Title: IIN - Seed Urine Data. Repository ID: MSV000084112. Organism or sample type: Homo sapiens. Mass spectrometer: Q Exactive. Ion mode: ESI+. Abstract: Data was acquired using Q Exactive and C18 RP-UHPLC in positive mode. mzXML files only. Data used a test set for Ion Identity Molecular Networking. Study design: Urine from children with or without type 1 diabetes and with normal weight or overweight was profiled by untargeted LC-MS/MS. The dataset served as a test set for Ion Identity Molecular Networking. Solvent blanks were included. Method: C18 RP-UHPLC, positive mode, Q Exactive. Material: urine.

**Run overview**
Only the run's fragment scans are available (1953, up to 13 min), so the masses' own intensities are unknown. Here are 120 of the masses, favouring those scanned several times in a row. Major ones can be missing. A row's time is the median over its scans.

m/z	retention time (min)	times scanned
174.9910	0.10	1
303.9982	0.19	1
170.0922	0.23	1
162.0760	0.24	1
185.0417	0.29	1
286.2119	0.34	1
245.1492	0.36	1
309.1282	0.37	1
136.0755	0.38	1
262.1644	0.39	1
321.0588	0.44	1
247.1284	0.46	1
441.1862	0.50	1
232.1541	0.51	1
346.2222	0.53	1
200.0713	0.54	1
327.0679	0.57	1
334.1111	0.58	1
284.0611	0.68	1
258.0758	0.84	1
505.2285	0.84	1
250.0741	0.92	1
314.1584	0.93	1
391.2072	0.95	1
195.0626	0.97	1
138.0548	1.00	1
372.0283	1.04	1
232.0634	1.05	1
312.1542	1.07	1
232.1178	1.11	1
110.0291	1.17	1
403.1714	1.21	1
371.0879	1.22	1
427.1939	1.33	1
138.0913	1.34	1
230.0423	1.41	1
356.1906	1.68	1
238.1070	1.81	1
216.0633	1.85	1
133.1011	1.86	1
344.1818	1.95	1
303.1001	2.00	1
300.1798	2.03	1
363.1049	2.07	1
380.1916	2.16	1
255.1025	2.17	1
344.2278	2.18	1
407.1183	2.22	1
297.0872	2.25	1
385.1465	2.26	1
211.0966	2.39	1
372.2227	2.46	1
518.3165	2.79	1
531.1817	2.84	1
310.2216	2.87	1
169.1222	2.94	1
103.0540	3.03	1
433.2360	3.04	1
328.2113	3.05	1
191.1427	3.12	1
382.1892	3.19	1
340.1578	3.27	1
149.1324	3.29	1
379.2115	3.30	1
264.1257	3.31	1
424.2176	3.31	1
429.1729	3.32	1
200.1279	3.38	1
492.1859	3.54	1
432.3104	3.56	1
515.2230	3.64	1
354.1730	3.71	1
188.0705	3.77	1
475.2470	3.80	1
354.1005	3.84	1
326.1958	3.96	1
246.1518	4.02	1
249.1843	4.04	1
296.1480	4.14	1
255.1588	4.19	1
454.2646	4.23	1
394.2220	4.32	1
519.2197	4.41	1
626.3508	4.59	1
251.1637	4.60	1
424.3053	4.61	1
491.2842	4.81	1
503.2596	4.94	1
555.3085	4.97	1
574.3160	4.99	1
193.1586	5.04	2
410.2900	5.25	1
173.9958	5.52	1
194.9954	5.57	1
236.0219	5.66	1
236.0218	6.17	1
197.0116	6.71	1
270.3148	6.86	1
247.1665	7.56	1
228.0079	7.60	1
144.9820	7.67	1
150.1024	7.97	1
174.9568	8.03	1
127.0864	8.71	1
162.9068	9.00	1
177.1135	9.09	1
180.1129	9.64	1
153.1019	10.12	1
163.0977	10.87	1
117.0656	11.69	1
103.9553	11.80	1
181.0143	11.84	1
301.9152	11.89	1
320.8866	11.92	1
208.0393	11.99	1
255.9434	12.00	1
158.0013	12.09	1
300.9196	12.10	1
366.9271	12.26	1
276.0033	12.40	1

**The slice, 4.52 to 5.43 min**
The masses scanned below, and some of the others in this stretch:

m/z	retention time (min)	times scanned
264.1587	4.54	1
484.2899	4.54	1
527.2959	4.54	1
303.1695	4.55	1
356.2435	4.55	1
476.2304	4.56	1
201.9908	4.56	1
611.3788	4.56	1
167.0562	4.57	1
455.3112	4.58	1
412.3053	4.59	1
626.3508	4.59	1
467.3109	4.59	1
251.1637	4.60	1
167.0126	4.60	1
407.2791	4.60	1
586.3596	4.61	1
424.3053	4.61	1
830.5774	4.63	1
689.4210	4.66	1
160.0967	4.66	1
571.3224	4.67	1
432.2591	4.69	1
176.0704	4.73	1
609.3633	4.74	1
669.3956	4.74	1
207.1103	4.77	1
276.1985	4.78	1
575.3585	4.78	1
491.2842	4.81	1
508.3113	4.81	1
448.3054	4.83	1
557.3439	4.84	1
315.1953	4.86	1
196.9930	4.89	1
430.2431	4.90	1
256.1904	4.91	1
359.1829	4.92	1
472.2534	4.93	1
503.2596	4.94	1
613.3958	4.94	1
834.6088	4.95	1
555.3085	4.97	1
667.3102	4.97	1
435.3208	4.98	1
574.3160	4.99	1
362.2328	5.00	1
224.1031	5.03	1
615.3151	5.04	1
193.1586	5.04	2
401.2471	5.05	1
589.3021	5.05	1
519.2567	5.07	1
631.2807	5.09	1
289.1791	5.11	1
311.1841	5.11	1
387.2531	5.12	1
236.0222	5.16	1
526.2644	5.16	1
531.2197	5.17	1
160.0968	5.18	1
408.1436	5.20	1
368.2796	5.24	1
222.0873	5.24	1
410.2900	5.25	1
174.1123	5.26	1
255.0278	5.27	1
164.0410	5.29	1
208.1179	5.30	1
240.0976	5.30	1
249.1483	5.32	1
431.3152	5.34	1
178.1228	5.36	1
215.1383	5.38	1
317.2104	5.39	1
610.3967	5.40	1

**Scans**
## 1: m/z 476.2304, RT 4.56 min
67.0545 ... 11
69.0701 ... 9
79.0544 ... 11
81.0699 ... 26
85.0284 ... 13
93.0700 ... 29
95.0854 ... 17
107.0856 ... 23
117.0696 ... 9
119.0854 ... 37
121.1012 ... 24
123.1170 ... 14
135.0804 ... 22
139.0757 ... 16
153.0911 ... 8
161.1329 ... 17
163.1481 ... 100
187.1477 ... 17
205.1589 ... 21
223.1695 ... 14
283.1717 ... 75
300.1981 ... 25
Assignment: Precursor loses C6H8O6 to 300.1981. By mass alone: 163.1481 C12H19+, 161.1329 C12H17+, 139.0757 C8H11O2+, 135.0804 C9H11O+, 123.1170 C9H15+, 121.1012 C9H13+, 119.0854 C9H11+, 117.0696 C9H9+, 107.0856 C8H11+, 95.0854 C7H11+, 93.0700 C7H9+, 85.0284 C4H5O2+, 81.0699 C6H9+, 79.0544 C6H7+, 69.0701 C5H9+, 67.0545 C5H7+. Candidate ion formulas, none certain: C22H38NO8S+, score 0.48.

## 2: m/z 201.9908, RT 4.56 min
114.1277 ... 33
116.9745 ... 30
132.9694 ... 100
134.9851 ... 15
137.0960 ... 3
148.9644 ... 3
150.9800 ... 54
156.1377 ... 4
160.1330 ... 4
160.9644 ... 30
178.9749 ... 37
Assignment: Likely inorganic or metal-containing ion.

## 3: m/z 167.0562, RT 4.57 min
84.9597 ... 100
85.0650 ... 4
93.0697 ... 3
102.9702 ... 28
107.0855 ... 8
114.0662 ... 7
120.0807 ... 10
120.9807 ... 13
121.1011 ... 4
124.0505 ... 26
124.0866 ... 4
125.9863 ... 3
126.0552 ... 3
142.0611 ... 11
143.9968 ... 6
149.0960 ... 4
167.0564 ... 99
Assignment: Likely formula C6H6N4O2 ([M+H]+, ion C6H7N4O2+). Much of the strong signal is not assigned to this ion.

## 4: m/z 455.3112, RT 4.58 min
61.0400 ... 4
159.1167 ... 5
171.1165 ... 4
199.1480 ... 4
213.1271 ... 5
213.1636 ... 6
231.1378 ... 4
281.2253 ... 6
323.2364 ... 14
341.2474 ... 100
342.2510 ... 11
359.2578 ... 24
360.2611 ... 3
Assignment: Candidate ion formulas, none certain: C24H43N2O6+, score 0.67. Under C24H43N2O6+: peaks explained: 359.2578 C23H35O3+, 341.2474 C23H33O2+, 323.2364 C23H31O+, 281.2253 C21H29+, 231.1378 C15H19O2+, 213.1636 C16H21+, 213.1271 C15H17O+, 171.1165 C13H15+, 159.1167 C12H15+.

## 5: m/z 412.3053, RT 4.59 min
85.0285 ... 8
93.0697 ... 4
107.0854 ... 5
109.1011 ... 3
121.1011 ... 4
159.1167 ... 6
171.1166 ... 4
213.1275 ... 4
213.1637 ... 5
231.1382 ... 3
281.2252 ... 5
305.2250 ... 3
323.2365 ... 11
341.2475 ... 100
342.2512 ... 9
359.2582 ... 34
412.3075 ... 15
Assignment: Tentatively Norcholic acid, CC(CC(=O)O)C1CCC2C3C(O)CC4CC(O)CCC4(C)C3CC(O)C12C (C23H38O5, [M+NH4]+). Likely class: Steroids and steroid derivatives.
Chance of each structure for C23H38O5 [M+NH4]+:
- Norcholic acid, CC(CC(=O)O)C1CCC2C3C(O)CC4CC(O)CCC4(C)C3CC(O)C12C, p=53%
- CC(CCC(=O)O)C1CCC2C1C(O)CC1C2C(O)CC2CC(O)CCC21C, p=8%
- CC(CCC(=O)O)C1CCC2C3C(O)CC4CC(O)CCC4C3CC(O)C12C, p=5%
- Noravicholic acid, CC(CC(=O)O)C1C(O)CC2C3C(O)CC4CC(O)CCC4(C)C3CCC21C, p=4%
- CC(CCC(=O)O)C1C(O)CC2C1CCC1C2C(O)CC2CC(O)CCC21C, p=4%
- something else, p=26%
Peak assignments:
- 85.0285: C4H5O2+
- 107.0854: C8H11+
- 159.1167: C12H15+
- 171.1166: C13H15+
- 213.1275: C15H17O+
- 213.1637: C16H21+
- 281.2252: C21H29+
- 323.2365: C23H31O+
- 341.2475: C23H33O2+
- 359.2582: C23H35O3+
- 412.3075: precursor

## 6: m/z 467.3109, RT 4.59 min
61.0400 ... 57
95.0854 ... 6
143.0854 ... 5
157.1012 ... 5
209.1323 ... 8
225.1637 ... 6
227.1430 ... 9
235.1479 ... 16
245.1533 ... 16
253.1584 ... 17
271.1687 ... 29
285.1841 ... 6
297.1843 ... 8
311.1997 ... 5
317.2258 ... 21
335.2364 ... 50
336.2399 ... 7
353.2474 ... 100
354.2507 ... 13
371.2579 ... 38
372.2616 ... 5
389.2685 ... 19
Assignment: By mass alone: 95.0854 C7H11+. Candidate ion formulas, none certain: C25H43N2O6+, score 0.41.

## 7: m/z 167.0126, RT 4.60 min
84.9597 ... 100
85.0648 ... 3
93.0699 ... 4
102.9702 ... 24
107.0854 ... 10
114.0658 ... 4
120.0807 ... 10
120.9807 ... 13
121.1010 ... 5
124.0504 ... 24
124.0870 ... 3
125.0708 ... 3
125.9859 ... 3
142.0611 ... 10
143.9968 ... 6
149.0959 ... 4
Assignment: Likely inorganic or metal-containing ion. A better scan would help confirm this.

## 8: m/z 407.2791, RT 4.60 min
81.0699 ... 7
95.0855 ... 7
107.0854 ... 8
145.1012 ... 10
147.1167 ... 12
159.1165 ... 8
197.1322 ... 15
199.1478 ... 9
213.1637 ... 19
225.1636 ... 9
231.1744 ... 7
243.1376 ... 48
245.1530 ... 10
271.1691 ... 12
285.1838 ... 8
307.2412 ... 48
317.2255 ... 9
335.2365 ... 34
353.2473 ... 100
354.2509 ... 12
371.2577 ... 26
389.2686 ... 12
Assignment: Neutral formula C24H38O5 ([M+H]+); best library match 3-alpha-7-beta-12-keto, SMILES C12(C)C(=O)CC3C(C(O)CC4CC(O)CCC43C)C1CCC2C(C)CCC(=O)O.
Peak assignments:
- 81.0699: C6H9+
- 95.0855: C7H11+
- 107.0854: C8H11+
- 145.1012: C11H13+
- 147.1167: C11H15+
- 159.1165: C12H15+
- 197.1322: C15H17+
- 199.1478: C15H19+
- 213.1637: C16H21+
- 231.1744: C16H23O+
- 245.1530: C16H21O2+
- 307.2412: C23H31+
- 317.2255: C24H29+
- 335.2365: C24H31O+
- 353.2473: C24H33O2+
- 371.2577: C24H35O3+
- 389.2686: C24H37O4+

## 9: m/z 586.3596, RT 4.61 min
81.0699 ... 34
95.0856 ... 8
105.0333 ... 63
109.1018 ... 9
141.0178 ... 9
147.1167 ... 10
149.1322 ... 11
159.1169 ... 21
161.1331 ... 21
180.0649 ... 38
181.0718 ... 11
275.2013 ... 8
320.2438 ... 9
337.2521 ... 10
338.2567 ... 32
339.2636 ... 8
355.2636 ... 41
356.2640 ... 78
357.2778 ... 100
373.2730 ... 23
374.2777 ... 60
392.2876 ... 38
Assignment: Composition C30H52NO10+; not identified further. A better scan would help confirm this.
Peak assignments:
- 81.0699: C6H9+
- 95.0856: C7H11+
- 105.0333: C7H5O+
- 109.1018: C8H13+
- 141.0178: C6H5O4+
- 147.1167: C11H15+
- 149.1322: C11H17+
- 159.1169: C12H15+
- 161.1331: C12H17+
- 180.0649: C9H10NO3+
- 275.2013: C18H27O2+
- 320.2438: C16H34NO5+
- 357.2778: C24H37O2+
- 373.2730: C24H37O3+

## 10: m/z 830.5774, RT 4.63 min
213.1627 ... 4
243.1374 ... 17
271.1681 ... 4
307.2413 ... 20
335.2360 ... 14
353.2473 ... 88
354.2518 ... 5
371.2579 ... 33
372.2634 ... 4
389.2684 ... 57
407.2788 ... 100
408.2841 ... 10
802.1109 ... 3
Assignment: Elutes with scan 8, and the two masses fit one molecule, C24H38O5, as [M+H]+ there and [2M+NH4]+ here. That would make the ion C48H80NO10+.
Peak assignments:
- 243.1374: C16H19O2+
- 307.2413: C23H31+
- 335.2360: C24H31O+
- 353.2473: C24H33O2+
- 371.2579: C24H35O3+
- 389.2684: C24H37O4+
- 407.2788: C24H39O5+

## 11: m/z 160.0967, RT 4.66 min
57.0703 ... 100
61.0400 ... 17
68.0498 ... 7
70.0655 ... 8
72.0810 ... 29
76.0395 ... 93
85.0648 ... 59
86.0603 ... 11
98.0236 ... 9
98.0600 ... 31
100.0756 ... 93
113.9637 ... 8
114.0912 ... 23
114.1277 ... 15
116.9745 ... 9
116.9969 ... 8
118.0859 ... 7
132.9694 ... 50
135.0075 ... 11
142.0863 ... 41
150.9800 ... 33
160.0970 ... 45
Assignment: Likely formula C7H13NO3 ([M+H]+, ion C7H14NO3+).
Chance of each structure for C7H13NO3 [M+H]+:
- Gly-C5:0, CCCCC(=O)NCC(=O)O, p=16%
- Isovalerylglycine, CC(C)CC(=O)NCC(=O)O, p=5%
- 2-methylbutyrylglycine, CCC(C)C(=O)NCC(=O)O, p=3%
- something else, p=76%
Peak assignments:
- 57.0703: C4H9+
- 68.0498: C4H6N+
- 70.0655: C4H8N+
- 72.0810: C4H10N+
- 76.0395: C2H6NO2+
- 85.0648: C5H9O+
- 86.0603: C4H8NO+
- 98.0236: C4H4NO2+
- 98.0600: C5H8NO+
- 100.0756: C5H10NO+
- 114.0912: C6H12NO+
- 118.0859: C5H12NO2+
- 142.0863: C7H12NO2+
- 160.0970: precursor

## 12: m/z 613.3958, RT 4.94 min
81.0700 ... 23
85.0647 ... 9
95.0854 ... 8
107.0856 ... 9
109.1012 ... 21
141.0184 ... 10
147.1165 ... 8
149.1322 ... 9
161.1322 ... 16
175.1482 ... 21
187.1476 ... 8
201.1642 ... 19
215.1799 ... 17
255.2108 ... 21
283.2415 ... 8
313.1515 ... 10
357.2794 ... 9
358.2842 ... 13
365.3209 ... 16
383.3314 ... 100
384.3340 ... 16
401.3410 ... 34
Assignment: Likely formula C33H56O10 ([M+H]+, ion C33H57O10+).
Peak assignments:
- 81.0700: C6H9+
- 85.0647: C5H9O+
- 95.0854: C7H11+
- 107.0856: C8H11+
- 109.1012: C8H13+
- 141.0184: C6H5O4+
- 147.1165: C11H15+
- 149.1322: C11H17+
- 161.1322: C12H17+
- 175.1482: C13H19+
- 187.1476: C14H19+
- 201.1642: C15H21+
- 215.1799: C16H23+
- 255.2108: C19H27+
- 283.2415: C21H31+
- 357.2794: C24H37O2+
- 383.3314: C27H43O+
- 401.3410: C27H45O2+

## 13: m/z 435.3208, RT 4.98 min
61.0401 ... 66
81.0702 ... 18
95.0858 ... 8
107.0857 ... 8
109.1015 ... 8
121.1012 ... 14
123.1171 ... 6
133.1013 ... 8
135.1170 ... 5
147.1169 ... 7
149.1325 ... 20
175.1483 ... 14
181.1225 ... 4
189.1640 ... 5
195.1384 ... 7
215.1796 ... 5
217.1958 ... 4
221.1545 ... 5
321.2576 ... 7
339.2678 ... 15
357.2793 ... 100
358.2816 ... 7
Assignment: Likely formula C25H42N2O4 ([M+H]+, ion C25H43N2O4+). Likely class: Steroids and steroid derivatives.
Peak assignments:
- 81.0702: C6H9+
- 95.0858: C7H11+
- 107.0857: C8H11+
- 109.1015: C8H13+
- 121.1012: C9H13+
- 123.1171: C9H15+
- 133.1013: C10H13+
- 135.1170: C10H15+
- 147.1169: C11H15+
- 149.1325: C11H17+
- 175.1483: C13H19+
- 181.1225: C11H17O2+
- 189.1640: C14H21+
- 195.1384: C12H19O2+
- 215.1796: C16H23+
- 217.1958: C16H25+
- 221.1545: C14H21O2+
- 321.2576: C24H33+
- 339.2678: C24H35O+
- 357.2793: C24H37O2+

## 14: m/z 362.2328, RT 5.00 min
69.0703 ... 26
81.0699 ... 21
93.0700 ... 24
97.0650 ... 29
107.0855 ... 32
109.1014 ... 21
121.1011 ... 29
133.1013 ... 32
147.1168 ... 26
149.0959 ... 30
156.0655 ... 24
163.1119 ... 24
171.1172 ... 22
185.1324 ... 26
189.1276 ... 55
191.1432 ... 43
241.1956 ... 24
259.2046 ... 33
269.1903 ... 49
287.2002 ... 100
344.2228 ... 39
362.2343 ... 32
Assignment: Likely formula C21H31NO4 ([M+H]+, ion C21H32NO4+).
Peak assignments:
- 69.0703: C5H9+
- 81.0699: C6H9+
- 93.0700: C7H9+
- 97.0650: C6H9O+
- 107.0855: C8H11+
- 109.1014: C8H13+
- 121.1011: C9H13+
- 133.1013: C10H13+
- 147.1168: C11H15+
- 149.0959: C10H13O+
- 156.0655: C7H10NO3+
- 163.1119: C11H15O+
- 171.1172: C13H15+
- 185.1324: C14H17+
- 189.1276: C13H17O+
- 191.1432: C13H19O+
- 241.1956: C18H25+
- 259.2046: C18H27O+
- 269.1903: C19H25O+
- 287.2002: C19H27O2+
- 344.2228: C21H30NO3+
- 362.2343: precursor

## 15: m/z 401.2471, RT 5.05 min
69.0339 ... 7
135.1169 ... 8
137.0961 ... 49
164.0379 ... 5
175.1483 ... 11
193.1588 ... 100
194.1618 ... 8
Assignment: Candidate ion formulas, none certain: C28H33O2+, score 0.70. Under C28H33O2+: assigned ions: 193.1588 C13H21O+, 175.1483 C13H19+, 137.0961 C9H13O+, 135.1169 C10H15+, 69.0339 C4H5O+.

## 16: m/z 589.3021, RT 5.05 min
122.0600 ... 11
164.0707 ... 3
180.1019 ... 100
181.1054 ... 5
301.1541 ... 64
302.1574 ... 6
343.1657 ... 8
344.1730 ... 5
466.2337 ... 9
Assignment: Likely formula C33H40N4O6 ([M+H]+, ion C33H41N4O6+). Likely class: Tetrapyrroles and derivatives.
Chance of each structure for C33H40N4O6 [M+H]+:
- C=CC1=C(C)C(Cc2[nH]c(Cc3[nH]c(CC4NC(=O)C(C)=C4C=C)c(C)c3CCC(=O)O)c(CCC(=O)O)c2C)NC1=O, p=23%
- CCC1=C(C)C(=O)NC1=Cc1[nH]c(Cc2[nH]c(C=C3NC(=O)C(C)=C3CC)c(C)c2CCC(=O)O)c(CCC(=O)O)c1C, p=3%
- C=CC1=C(C)C(Cc2[nH]c(Cc3[nH]c(CC4NC(=O)C(C=C)=C4C)c(C)c3CCC(=O)O)c(CCC(=O)O)c2C)NC1=O (in silico), p=3%
- something else, p=71%
Peak assignments:
- 122.0600: C7H8NO+
- 180.1019: C10H14NO2+
- 301.1541: C17H21N2O3+
- 343.1657: C19H23N2O4+
- 466.2337: C26H32N3O5+

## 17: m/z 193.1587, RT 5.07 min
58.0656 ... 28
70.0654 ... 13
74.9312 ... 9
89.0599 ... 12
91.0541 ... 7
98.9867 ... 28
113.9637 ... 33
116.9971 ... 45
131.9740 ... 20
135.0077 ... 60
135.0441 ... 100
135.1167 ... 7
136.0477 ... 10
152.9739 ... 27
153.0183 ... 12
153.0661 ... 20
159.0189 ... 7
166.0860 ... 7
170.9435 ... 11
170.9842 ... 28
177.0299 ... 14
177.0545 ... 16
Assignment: By mass alone: 135.1167 C10H15+, 91.0541 C7H7+.

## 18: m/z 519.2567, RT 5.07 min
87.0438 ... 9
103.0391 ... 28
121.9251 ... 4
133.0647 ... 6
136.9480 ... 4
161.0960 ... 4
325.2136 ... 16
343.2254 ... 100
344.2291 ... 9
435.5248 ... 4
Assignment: Best ion formula, uncertain: C28H39O9+.
Peak assignments:
- 87.0438: C4H7O2+
- 103.0391: C4H7O3+
- 133.0647: C9H9O+
- 161.0960: C11H13O+
- 343.2254: C22H31O3+

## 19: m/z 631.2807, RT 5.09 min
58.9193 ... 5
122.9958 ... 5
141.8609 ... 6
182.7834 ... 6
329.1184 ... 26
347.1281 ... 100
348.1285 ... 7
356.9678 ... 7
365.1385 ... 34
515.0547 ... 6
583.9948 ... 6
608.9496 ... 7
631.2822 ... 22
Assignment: Candidate ion formulas, none certain: C27H43N4O13+, score 0.33.

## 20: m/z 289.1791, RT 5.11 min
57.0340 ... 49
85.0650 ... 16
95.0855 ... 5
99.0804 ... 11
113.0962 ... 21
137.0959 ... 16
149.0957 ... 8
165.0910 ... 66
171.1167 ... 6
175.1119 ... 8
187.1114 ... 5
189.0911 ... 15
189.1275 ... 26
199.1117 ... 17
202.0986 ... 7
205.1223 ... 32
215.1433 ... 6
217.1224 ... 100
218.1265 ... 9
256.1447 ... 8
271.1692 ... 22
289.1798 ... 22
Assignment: Composition C18H25O3+; not identified further.
Peak assignments:
- 57.0340: C3H5O+
- 85.0650: C5H9O+
- 95.0855: C7H11+
- 99.0804: C6H11O+
- 113.0962: C7H13O+
- 137.0959: C9H13O+
- 149.0957: C10H13O+
- 165.0910: C10H13O2+
- 171.1167: C13H15+
- 175.1119: C12H15O+
- 187.1114: C13H15O+
- 189.0911: C12H13O2+
- 189.1275: C13H17O+
- 199.1117: C14H15O+
- 205.1223: C13H17O2+
- 215.1433: C15H19O+
- 217.1224: C14H17O2+
- 271.1692: C18H23O2+
- 289.1798: precursor

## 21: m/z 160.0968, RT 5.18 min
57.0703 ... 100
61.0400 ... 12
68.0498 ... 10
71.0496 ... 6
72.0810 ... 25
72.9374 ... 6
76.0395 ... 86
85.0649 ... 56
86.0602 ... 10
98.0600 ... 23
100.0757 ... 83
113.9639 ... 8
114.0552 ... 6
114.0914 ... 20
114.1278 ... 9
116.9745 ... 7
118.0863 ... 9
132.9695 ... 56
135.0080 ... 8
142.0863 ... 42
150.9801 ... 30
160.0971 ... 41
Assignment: Likely formula C7H13NO3 ([M+H]+, ion C7H14NO3+).
Chance of each structure for C7H13NO3 [M+H]+:
- Gly-C5:0, CCCCC(=O)NCC(=O)O, p=7%
- Isovalerylglycine, CC(C)CC(=O)NCC(=O)O, p=4%
- 2-methylbutyrylglycine, CCC(C)C(=O)NCC(=O)O, p=3%
- something else, p=86%
Peak assignments:
- 57.0703: C4H9+
- 68.0498: C4H6N+
- 71.0496: C4H7O+
- 72.0810: C4H10N+
- 76.0395: C2H6NO2+
- 85.0649: C5H9O+
- 86.0602: C4H8NO+
- 98.0600: C5H8NO+
- 100.0757: C5H10NO+
- 114.0552: C5H8NO2+
- 114.0914: C6H12NO+
- 118.0863: C5H12NO2+
- 142.0863: C7H12NO2+
- 160.0971: precursor

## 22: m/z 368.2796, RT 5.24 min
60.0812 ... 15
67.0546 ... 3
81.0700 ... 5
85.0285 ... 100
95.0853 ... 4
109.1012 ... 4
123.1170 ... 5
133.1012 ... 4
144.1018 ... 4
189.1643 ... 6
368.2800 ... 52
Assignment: Composition C21H38NO4+; not identified further. Likely class: Fatty Acyls.
Peak assignments:
- 60.0812: C3H10N+
- 81.0700: C6H9+
- 85.0285: C4H5O2+
- 123.1170: C9H15+
- 144.1018: C7H14NO2+
- 189.1643: C14H21+
- 368.2800: precursor

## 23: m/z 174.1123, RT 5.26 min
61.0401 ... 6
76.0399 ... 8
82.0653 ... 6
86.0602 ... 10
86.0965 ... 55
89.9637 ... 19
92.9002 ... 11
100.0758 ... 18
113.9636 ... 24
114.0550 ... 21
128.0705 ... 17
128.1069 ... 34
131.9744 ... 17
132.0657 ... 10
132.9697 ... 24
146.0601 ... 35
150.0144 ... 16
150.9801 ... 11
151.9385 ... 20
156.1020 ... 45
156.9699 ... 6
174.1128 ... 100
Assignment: Likely formula C8H15NO3 ([M+H]+, ion C8H16NO3+).
Chance of each structure for C8H15NO3 [M+H]+:
- N-acetyl-l-leucine, CC(=O)NC(CC(C)C)C(=O)O, p=12%
- N-Acetyl-allo-isoleucine, CCC(C)C(NC(C)=O)C(=O)O, p=4%
- N-acetyl-d-norleucine, CCCCC(NC(C)=O)C(=O)O, p=4%
- something else, p=80%
Peak assignments:
- 76.0399: C2H6NO2+
- 82.0653: C5H8N+
- 86.0602: C4H8NO+
- 86.0965: C5H12N+
- 100.0758: C5H10NO+
- 114.0550: C5H8NO2+
- 128.0705: C6H10NO2+
- 128.1069: C7H14NO+
- 132.0657: C5H10NO3+
- 156.1020: C8H14NO2+
- 174.1128: precursor

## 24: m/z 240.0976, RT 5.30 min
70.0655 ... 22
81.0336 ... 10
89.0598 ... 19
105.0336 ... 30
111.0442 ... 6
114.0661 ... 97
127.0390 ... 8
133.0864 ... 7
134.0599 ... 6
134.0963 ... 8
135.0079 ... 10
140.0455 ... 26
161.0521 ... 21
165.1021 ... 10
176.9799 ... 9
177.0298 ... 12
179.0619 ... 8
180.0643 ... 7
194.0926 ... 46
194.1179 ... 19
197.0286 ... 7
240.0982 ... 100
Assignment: Best ion formula, uncertain: C10H14N3O4+.
Peak assignments:
- 70.0655: C4H8N+
- 81.0336: C5H5O+
- 89.0598: C4H9O2+
- 105.0336: C7H5O+
- 111.0442: C6H7O2+
- 114.0661: C4H8N3O+
- 127.0390: C6H7O3+
- 134.0599: C8H8NO+
- 134.0963: C9H12N+
- 140.0455: C5H6N3O2+
- 165.1021: C9H13N2O+
- 177.0298: C8H5N2O3+
- 194.0926: C9H12N3O2+
- 240.0982: precursor

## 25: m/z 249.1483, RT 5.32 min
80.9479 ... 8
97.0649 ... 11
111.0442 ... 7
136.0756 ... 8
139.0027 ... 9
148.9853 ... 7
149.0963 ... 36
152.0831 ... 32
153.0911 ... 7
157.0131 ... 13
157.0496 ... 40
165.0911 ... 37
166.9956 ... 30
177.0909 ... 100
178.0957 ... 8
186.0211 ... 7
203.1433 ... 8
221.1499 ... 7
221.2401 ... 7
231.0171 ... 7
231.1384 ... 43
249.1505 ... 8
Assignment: Composition C15H21O3+; not identified further.
Peak assignments:
- 97.0649: C6H9O+
- 111.0442: C6H7O2+
- 149.0963: C10H13O+
- 152.0831: C9H12O2+•
- 153.0911: C9H13O2+
- 165.0911: C10H13O2+
- 177.0909: C11H13O2+
- 203.1433: C14H19O+
- 231.1384: C15H19O2+
- 249.1505: precursor

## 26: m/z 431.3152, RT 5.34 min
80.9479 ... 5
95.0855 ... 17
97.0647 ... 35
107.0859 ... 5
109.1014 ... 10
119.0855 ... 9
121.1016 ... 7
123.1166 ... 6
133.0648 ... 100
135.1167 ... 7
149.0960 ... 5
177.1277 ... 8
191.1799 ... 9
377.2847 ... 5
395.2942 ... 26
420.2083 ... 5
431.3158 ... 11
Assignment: Composition C27H43O4+; not identified further.
Peak assignments:
- 95.0855: C7H11+
- 97.0647: C6H9O+
- 107.0859: C8H11+
- 109.1014: C8H13+
- 119.0855: C9H11+
- 121.1016: C9H13+
- 123.1166: C9H15+
- 133.0648: C9H9O+
- 135.1167: C10H15+
- 149.0960: C10H13O+
- 177.1277: C12H17O+
- 191.1799: C14H23+
- 377.2847: C27H37O+
- 395.2942: C27H39O2+
- 431.3158: precursor

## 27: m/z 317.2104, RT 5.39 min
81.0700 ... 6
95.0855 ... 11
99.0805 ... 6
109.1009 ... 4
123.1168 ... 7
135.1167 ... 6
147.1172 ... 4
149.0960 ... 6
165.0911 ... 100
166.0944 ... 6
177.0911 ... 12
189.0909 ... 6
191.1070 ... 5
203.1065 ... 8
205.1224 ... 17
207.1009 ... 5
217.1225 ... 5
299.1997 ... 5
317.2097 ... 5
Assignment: Composition C20H29O3+; not identified further.
Peak assignments:
- 81.0700: C6H9+
- 95.0855: C7H11+
- 99.0805: C6H11O+
- 109.1009: C8H13+
- 123.1168: C9H15+
- 135.1167: C10H15+
- 147.1172: C11H15+
- 149.0960: C10H13O+
- 165.0911: C10H13O2+
- 177.0911: C11H13O2+
- 189.0909: C12H13O2+
- 191.1070: C12H15O2+
- 203.1065: C13H15O2+
- 205.1224: C13H17O2+
- 207.1009: C12H15O3+
- 217.1225: C14H17O2+
- 299.1997: C20H27O2+
- 317.2097: precursor

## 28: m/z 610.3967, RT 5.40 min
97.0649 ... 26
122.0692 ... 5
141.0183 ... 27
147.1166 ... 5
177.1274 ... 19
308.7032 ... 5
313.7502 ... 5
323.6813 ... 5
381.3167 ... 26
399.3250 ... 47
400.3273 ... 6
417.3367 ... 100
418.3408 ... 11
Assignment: Likely formula C33H52O9 ([M+NH4]+, ion C33H56NO9+). Likely class: Steroids and steroid derivatives.
Peak assignments:
- 97.0649: C6H9O+
- 141.0183: C6H5O4+
- 147.1166: C11H15+
- 177.1274: C12H17O+
- 381.3167: C27H41O+
- 399.3250: C27H43O2+
- 417.3367: C27H45O3+

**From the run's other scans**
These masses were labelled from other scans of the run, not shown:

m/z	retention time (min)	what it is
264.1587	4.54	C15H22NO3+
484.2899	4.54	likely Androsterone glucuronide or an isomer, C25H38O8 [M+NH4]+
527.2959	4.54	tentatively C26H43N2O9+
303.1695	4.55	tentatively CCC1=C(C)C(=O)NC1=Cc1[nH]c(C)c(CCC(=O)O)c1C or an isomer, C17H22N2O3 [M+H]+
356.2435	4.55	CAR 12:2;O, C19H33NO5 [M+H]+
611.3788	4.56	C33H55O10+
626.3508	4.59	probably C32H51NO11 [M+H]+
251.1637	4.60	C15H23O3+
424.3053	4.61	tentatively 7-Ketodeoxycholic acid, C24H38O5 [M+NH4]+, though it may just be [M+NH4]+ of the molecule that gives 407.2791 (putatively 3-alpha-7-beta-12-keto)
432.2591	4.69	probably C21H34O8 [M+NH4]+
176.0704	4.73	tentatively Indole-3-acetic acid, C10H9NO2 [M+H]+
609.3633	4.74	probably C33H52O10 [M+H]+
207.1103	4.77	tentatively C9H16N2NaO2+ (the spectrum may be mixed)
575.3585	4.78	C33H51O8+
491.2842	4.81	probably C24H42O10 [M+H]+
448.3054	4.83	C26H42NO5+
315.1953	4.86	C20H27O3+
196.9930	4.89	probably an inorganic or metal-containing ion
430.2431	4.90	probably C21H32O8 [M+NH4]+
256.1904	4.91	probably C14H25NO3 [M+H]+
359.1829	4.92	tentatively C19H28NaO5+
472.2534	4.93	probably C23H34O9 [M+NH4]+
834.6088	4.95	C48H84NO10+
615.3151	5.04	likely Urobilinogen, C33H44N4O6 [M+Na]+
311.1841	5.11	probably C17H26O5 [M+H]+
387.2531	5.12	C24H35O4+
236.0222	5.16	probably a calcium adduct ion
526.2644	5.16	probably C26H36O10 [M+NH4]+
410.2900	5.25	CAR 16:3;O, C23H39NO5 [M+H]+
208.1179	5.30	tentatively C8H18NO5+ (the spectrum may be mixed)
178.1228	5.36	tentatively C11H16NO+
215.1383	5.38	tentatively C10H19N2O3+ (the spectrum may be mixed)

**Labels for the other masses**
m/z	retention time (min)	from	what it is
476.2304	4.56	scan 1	unassigned
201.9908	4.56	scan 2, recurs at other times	probably an inorganic or metal-containing ion (perhaps background, or a peak's tail)
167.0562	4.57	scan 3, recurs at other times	probably C6H6N4O2 [M+H]+ (the spectrum may be mixed) (perhaps background, or a peak's tail)
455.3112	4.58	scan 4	unassigned
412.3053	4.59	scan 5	tentatively Norcholic acid, C23H38O5 [M+NH4]+
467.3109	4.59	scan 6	unassigned
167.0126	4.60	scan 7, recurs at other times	probably an inorganic or metal-containing ion (perhaps background, or a peak's tail)
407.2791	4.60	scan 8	putatively 3-alpha-7-beta-12-keto, C24H38O5 [M+H]+
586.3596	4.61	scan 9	probably C30H52NO10+
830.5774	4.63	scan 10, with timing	probably [2M+NH4]+ of the molecule that gives 407.2791 (putatively 3-alpha-7-beta-12-keto)
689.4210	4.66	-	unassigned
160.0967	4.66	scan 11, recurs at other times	probably C7H13NO3 [M+H]+ (perhaps background, or a peak's tail)
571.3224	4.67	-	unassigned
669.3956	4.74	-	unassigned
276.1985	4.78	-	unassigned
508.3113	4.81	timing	probably [M+NH4]+ of the molecule that gives 491.2842 (C24H42O10)
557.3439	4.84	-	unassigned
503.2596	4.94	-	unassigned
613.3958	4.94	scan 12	probably C33H56O10 [M+H]+
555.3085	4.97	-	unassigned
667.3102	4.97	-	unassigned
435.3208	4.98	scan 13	probably C25H42N2O4 [M+H]+
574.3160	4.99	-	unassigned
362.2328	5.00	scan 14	probably C21H31NO4 [M+H]+
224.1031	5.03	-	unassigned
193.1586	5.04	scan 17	unassigned
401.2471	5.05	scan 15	unassigned
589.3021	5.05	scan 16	probably C33H40N4O6 [M+H]+
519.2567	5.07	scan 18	tentatively C28H39O9+
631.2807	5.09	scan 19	unassigned
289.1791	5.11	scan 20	C18H25O3+
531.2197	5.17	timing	probably [M+Na]+ of the molecule that gives 526.2644 (C26H36O10)
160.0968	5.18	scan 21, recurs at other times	probably C7H13NO3 [M+H]+ (perhaps background, or a peak's tail)
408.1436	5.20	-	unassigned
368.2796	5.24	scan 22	C21H38NO4+
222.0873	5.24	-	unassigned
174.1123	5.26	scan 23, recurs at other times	probably C8H15NO3 [M+H]+ (perhaps background, or a peak's tail)
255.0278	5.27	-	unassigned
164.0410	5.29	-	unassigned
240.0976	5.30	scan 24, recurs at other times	tentatively C10H14N3O4+ (perhaps background, or a peak's tail)
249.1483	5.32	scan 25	C15H21O3+
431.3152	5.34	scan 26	C27H43O4+
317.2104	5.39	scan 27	C20H29O3+
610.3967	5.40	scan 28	probably C33H52O9 [M+NH4]+

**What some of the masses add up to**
- At 4.60 min, 2 masses probably come from one molecule, putatively 3-alpha-7-beta-12-keto (C24H38O5): 407.2791 [M+H]+ and 830.5774 [2M+NH4]+.
- At 4.81 min, 2 masses probably come from one molecule, C24H42O10: 491.2842 [M+H]+ and 508.3113 [M+NH4]+.
- At 5.16 min, 2 masses probably come from one molecule, C26H36O10: 526.2644 [M+NH4]+ and 531.2197 [M+Na]+.